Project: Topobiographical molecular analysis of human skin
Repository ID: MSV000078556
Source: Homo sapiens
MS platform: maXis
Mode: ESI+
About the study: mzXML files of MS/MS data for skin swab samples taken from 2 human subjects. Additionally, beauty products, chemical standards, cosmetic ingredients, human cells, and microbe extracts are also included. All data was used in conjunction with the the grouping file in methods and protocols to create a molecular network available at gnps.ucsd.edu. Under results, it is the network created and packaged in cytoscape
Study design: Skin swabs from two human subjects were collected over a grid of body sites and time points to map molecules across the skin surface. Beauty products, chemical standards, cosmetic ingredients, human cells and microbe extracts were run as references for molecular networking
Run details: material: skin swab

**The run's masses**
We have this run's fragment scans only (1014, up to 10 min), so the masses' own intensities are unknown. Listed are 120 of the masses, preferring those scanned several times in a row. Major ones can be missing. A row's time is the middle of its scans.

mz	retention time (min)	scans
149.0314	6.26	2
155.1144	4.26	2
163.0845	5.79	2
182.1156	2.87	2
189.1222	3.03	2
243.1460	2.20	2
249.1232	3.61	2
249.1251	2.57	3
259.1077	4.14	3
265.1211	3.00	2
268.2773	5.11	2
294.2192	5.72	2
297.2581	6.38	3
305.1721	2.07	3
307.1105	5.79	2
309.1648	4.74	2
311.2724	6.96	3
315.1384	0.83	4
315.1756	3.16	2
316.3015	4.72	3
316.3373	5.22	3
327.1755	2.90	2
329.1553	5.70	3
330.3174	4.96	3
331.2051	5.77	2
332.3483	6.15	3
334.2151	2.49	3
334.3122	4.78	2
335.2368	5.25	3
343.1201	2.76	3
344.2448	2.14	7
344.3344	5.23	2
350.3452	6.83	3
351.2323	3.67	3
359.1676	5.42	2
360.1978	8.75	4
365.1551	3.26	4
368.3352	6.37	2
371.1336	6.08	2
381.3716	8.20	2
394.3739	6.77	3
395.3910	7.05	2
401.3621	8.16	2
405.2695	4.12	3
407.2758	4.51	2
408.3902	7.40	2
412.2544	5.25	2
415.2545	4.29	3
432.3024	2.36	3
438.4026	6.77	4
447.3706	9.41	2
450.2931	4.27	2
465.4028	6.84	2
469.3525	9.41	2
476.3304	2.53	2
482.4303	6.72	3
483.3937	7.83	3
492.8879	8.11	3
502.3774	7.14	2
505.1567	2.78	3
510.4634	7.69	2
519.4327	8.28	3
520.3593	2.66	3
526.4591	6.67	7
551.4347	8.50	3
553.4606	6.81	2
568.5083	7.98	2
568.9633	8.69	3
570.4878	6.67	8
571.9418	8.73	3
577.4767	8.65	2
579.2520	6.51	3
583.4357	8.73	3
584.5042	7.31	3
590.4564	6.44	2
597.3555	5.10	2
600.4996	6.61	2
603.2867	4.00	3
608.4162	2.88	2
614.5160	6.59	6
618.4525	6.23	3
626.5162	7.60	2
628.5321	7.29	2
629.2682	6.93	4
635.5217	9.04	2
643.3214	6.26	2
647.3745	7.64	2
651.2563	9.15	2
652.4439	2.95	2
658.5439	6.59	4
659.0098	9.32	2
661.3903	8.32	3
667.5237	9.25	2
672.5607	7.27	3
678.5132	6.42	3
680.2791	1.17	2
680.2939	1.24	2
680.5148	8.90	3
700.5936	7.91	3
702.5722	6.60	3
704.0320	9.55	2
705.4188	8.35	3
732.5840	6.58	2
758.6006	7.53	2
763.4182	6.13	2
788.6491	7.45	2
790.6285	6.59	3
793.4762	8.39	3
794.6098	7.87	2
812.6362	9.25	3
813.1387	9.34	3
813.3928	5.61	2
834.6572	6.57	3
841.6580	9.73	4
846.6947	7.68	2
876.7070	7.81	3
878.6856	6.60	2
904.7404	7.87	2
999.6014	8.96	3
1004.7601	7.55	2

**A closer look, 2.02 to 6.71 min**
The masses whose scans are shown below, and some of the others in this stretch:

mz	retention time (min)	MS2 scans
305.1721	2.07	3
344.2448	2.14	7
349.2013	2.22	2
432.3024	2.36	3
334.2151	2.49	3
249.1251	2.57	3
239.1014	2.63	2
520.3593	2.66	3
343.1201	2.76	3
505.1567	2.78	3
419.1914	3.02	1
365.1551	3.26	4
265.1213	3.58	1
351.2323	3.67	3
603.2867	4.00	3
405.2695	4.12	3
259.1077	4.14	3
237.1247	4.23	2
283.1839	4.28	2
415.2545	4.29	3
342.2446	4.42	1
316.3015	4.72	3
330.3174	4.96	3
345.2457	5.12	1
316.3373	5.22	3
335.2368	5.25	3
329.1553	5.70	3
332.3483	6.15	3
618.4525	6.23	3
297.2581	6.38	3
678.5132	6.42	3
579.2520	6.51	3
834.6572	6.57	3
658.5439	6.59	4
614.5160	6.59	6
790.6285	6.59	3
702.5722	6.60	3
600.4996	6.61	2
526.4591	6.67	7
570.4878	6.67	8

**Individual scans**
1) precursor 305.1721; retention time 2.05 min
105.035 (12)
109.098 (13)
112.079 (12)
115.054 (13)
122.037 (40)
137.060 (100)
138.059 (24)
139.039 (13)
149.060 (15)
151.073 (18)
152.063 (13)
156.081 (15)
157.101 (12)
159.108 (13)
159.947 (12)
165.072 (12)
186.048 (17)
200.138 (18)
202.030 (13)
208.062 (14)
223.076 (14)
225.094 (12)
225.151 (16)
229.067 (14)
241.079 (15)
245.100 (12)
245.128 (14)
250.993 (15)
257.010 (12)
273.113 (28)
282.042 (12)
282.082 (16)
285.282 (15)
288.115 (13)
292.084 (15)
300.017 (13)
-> Best ion formula, uncertain: C18H25O4+. This scan alone may not settle the call.

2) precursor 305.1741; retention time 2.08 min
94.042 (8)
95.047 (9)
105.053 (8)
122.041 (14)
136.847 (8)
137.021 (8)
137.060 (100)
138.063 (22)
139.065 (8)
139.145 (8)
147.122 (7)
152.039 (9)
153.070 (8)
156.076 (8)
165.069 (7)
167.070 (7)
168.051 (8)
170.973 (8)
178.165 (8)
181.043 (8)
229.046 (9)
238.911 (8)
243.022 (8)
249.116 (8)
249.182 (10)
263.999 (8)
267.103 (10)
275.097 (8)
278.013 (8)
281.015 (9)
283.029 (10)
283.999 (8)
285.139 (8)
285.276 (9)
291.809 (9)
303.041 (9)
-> Best ion formula, uncertain: C18H25O4+. This scan alone may not settle the call. (p = 0.76).
Peak assignments: 95.047 C6H7O+; 105.053 C4H9O3+; 137.021 C7H5O3+; 137.060 C8H9O2+; 153.070 C12H9+; 165.069 C13H9+; 167.070 C9H11O3+; 249.182 C16H25O2+ loss of C2O2

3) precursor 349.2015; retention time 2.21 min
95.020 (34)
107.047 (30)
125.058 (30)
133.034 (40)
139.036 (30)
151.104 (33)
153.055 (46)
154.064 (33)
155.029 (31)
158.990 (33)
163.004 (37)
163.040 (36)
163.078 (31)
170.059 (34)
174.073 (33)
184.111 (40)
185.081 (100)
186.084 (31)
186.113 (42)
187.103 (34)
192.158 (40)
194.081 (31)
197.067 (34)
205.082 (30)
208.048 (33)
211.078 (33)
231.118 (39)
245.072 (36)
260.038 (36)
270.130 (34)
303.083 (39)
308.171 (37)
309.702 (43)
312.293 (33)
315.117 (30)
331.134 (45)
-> Best ion formula, uncertain: C20H29O5+.

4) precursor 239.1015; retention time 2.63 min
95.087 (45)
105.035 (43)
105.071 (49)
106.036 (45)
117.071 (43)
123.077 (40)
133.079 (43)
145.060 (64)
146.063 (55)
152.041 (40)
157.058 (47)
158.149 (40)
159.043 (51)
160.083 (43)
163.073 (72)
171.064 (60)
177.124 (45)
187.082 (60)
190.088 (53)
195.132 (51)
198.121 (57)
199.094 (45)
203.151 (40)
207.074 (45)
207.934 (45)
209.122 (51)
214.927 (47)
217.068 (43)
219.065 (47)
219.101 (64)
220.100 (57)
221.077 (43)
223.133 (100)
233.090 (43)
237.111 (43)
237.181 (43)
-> Best ion formula, uncertain: C11H15N2O4+. This scan alone may not settle the call.

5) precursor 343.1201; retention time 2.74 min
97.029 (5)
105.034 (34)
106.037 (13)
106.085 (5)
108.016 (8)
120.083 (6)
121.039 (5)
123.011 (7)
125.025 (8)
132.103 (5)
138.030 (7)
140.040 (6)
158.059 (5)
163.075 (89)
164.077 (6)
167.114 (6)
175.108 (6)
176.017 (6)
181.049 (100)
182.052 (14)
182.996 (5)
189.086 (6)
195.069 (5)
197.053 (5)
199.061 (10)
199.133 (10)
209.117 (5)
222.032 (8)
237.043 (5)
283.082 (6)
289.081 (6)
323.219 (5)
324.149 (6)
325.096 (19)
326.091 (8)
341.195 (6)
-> Best ion formula, uncertain: C19H19O6+. This scan alone may not settle the call. (p = 0.70).
Peak assignments: 97.029 C5H5O2+; 105.034 C7H5O+; 163.075 C10H11O2+; 181.049 C9H9O4+; 199.061 C9H11O5+; 289.081 C19H13O3+ loss of 3 H2O

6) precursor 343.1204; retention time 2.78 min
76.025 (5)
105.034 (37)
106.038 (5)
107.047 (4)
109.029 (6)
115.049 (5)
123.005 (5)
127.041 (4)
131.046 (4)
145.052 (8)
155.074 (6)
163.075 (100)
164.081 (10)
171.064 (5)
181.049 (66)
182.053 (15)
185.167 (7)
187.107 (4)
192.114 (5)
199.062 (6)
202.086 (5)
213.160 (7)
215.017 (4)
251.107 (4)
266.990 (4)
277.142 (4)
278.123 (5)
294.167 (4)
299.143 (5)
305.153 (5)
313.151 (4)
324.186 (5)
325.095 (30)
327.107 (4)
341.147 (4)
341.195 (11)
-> Best ion formula, uncertain: C19H19O6+. This scan alone may not settle the call. (p = 0.65).
Peak assignments: 105.034 C7H5O+; 107.047 C7H7O+; 109.029 C6H5O2+; 163.075 C10H11O2+; 171.064 C8H11O4+; 181.049 C9H9O4+; 251.107 C17H15O2+ loss of C2H4O4

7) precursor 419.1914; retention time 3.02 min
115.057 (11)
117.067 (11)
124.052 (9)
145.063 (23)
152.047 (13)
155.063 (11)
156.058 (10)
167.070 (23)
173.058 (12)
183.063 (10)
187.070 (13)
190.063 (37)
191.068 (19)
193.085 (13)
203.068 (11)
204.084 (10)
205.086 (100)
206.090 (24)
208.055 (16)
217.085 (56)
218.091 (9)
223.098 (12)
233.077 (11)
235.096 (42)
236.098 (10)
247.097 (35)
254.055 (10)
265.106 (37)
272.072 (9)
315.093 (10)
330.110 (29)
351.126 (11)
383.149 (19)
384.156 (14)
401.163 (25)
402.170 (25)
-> Likely metal adduct ion. (p = 0.56)

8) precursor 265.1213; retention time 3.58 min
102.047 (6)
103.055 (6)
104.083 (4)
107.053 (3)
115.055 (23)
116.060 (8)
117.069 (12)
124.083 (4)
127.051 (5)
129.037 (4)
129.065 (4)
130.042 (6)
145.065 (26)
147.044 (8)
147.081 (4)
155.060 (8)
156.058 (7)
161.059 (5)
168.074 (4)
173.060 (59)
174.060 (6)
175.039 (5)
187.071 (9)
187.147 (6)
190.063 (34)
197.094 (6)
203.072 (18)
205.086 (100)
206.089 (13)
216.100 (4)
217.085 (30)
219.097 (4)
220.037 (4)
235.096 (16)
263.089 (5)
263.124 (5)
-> Ion C13H17N2O4+, likely [M+H]+ of C13H16N2O4; structure open. (p = 0.72).
Peak assignments: 103.055 C8H7+; 115.055 C9H7+; 117.069 C9H9+; 127.051 C5H7N2O2+; 145.065 C10H9O+; 147.044 C9H7O2+; 147.081 C10H11O+; 155.060 C10H7N2+; 161.059 C10H9O2+; 173.060 C11H9O2+ loss of C2H8N2O2; 175.039 C10H7O3+ loss of C3H10N2O; 187.071 C7H11N2O4+ loss of C6H6; 205.086 C12H13O3+ loss of CH4N2O

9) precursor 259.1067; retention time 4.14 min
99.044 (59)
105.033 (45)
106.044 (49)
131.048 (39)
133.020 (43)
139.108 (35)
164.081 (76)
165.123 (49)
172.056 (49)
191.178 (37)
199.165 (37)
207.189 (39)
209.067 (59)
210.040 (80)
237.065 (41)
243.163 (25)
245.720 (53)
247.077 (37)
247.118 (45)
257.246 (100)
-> Best ion formula, uncertain: C12H16N2NaO3+. Another ion of the same compound would help confirm this.

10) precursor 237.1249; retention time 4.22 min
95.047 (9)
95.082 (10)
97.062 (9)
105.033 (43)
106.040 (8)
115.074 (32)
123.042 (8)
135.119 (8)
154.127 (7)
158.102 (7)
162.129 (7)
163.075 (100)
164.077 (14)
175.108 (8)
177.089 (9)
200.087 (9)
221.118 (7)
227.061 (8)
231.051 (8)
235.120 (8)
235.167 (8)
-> Best ion formula, uncertain: C12H17N2O3+. This scan alone may not settle the call. (p = 0.66).
Peak assignments: 95.047 C6H7O+; 105.033 C7H5O+; 115.074 C6H11O2+; 123.042 C7H7O2+; 163.075 C10H11O2+ loss of C2H6N2O; 177.089 C11H13O2+ loss of CH4N2O

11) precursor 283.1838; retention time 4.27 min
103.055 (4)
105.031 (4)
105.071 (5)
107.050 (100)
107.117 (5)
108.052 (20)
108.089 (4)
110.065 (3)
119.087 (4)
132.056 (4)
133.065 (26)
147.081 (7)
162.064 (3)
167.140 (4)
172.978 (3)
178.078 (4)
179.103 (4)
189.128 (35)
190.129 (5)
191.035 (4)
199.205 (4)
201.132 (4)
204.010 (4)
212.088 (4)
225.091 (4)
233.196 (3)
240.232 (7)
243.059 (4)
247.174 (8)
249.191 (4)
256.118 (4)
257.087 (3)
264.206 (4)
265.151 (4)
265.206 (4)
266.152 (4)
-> Best ion formula, uncertain: C18H23N2O+. (p = 0.84).
Peak assignments: 103.055 C8H7+; 105.071 C8H9+; 107.050 C7H7O+; 133.065 C9H9O+; 147.081 C10H11O+; 189.128 C13H17O+ loss of C5H6N2; 266.152 C18H20NO+ loss of NH3

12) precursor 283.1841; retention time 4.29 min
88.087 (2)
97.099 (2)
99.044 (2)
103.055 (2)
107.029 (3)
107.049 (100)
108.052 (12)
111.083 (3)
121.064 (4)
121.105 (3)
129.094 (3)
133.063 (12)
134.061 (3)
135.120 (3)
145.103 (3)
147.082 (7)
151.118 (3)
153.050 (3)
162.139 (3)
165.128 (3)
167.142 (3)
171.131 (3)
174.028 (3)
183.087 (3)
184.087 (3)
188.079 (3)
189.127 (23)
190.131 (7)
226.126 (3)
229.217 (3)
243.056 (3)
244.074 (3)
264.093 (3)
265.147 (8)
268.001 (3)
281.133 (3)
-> Best ion formula, uncertain: C18H23N2O+. (p = 0.84).
Peak assignments: 107.049 C7H7O+; 133.063 C9H9O+; 189.127 C13H17O+ loss of C5H6N2

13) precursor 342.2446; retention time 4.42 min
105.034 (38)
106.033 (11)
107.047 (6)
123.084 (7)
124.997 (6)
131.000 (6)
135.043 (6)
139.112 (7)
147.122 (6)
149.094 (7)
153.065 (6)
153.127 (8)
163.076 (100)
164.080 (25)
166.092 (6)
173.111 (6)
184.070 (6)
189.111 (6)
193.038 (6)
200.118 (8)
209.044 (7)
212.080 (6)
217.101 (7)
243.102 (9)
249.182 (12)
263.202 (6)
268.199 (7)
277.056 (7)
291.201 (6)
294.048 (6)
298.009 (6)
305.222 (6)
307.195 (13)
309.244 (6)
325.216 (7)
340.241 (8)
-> Best ion formula, uncertain: C22H32NO2+. (p = 0.57).
Peak assignments: 105.034 C7H5O+; 107.047 C7H7O+; 135.043 C8H7O2+; 139.112 C9H15O+; 149.094 C10H13O+; 153.127 C10H17O+; 163.076 C10H11O2+; 249.182 C16H25O2+ loss of C6H7N; 263.202 C17H27O2+ loss of C5H5N; 325.216 C22H29O2+ loss of NH3

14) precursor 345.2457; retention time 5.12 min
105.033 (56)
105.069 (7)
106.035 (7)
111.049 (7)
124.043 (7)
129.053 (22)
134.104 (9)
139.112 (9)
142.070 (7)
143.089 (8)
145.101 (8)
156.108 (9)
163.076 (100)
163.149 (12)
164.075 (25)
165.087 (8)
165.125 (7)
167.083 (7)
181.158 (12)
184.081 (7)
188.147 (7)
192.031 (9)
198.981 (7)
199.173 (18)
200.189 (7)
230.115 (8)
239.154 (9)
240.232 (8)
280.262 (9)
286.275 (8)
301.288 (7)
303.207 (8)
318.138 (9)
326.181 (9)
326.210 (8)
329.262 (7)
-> Best ion formula, uncertain: C22H33O3+.

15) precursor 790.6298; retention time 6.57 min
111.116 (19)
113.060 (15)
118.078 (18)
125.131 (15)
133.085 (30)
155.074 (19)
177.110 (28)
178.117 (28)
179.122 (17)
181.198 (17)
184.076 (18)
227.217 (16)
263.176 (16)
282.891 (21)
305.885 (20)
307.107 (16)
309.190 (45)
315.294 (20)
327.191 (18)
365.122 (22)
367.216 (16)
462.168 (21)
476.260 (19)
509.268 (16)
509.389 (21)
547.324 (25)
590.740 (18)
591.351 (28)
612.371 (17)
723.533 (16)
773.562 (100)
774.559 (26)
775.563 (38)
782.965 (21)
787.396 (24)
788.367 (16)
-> Best ion formula, uncertain: C44H89NO8P+.

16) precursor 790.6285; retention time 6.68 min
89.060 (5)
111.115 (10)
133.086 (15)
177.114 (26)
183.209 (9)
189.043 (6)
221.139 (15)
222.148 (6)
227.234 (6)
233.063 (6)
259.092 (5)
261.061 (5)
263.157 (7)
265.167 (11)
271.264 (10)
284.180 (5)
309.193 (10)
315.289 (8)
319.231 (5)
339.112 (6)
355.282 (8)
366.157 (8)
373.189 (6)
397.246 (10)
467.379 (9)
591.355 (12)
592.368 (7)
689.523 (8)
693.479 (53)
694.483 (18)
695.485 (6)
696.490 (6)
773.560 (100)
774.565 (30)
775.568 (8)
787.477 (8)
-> Best ion formula, uncertain: C44H89NO8P+. This scan alone may not settle the call.

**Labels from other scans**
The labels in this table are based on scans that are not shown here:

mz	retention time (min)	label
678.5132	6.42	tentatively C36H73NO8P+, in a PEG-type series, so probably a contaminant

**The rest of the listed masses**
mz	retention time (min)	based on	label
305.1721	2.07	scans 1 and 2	tentatively C18H25O4+
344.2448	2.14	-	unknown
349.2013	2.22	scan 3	tentatively C20H29O5+
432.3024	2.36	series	probably an ethoxylated polymer, in a series 44.026 Da apart in neutral mass
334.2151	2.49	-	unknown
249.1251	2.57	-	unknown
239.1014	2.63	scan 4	tentatively C11H15N2O4+
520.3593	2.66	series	probably an ethoxylated polymer, in a series 44.026 Da apart in neutral mass
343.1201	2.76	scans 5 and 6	tentatively C19H19O6+
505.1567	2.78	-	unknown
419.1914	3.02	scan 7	probably a metal adduct ion
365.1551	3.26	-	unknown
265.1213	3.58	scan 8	probably C13H16N2O4 [M+H]+
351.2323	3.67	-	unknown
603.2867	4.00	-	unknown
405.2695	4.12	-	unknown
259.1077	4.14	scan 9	tentatively C12H16N2NaO3+
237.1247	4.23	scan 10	tentatively C12H17N2O3+
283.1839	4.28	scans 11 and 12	tentatively C18H23N2O+
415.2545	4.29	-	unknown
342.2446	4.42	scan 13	tentatively C22H32NO2+
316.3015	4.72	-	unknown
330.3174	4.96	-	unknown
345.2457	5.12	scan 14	tentatively C22H33O3+
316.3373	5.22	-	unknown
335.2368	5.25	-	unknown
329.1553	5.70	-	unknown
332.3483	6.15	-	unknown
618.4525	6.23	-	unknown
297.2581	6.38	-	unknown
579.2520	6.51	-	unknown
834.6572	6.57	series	probably an ethoxylated polymer, in a series 44.026 Da apart in neutral mass
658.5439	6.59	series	probably an ethoxylated polymer, in a series 44.026 Da apart in neutral mass
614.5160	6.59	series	probably an ethoxylated polymer, in a series 44.026 Da apart in neutral mass
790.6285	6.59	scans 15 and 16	tentatively C44H89NO8P+, in a PEG-type series, so probably a contaminant
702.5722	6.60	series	probably an ethoxylated polymer, in a series 44.026 Da apart in neutral mass
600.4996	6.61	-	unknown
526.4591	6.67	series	probably an ethoxylated polymer, in a series 44.026 Da apart in neutral mass
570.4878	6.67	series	probably an ethoxylated polymer, in a series 44.026 Da apart in neutral mass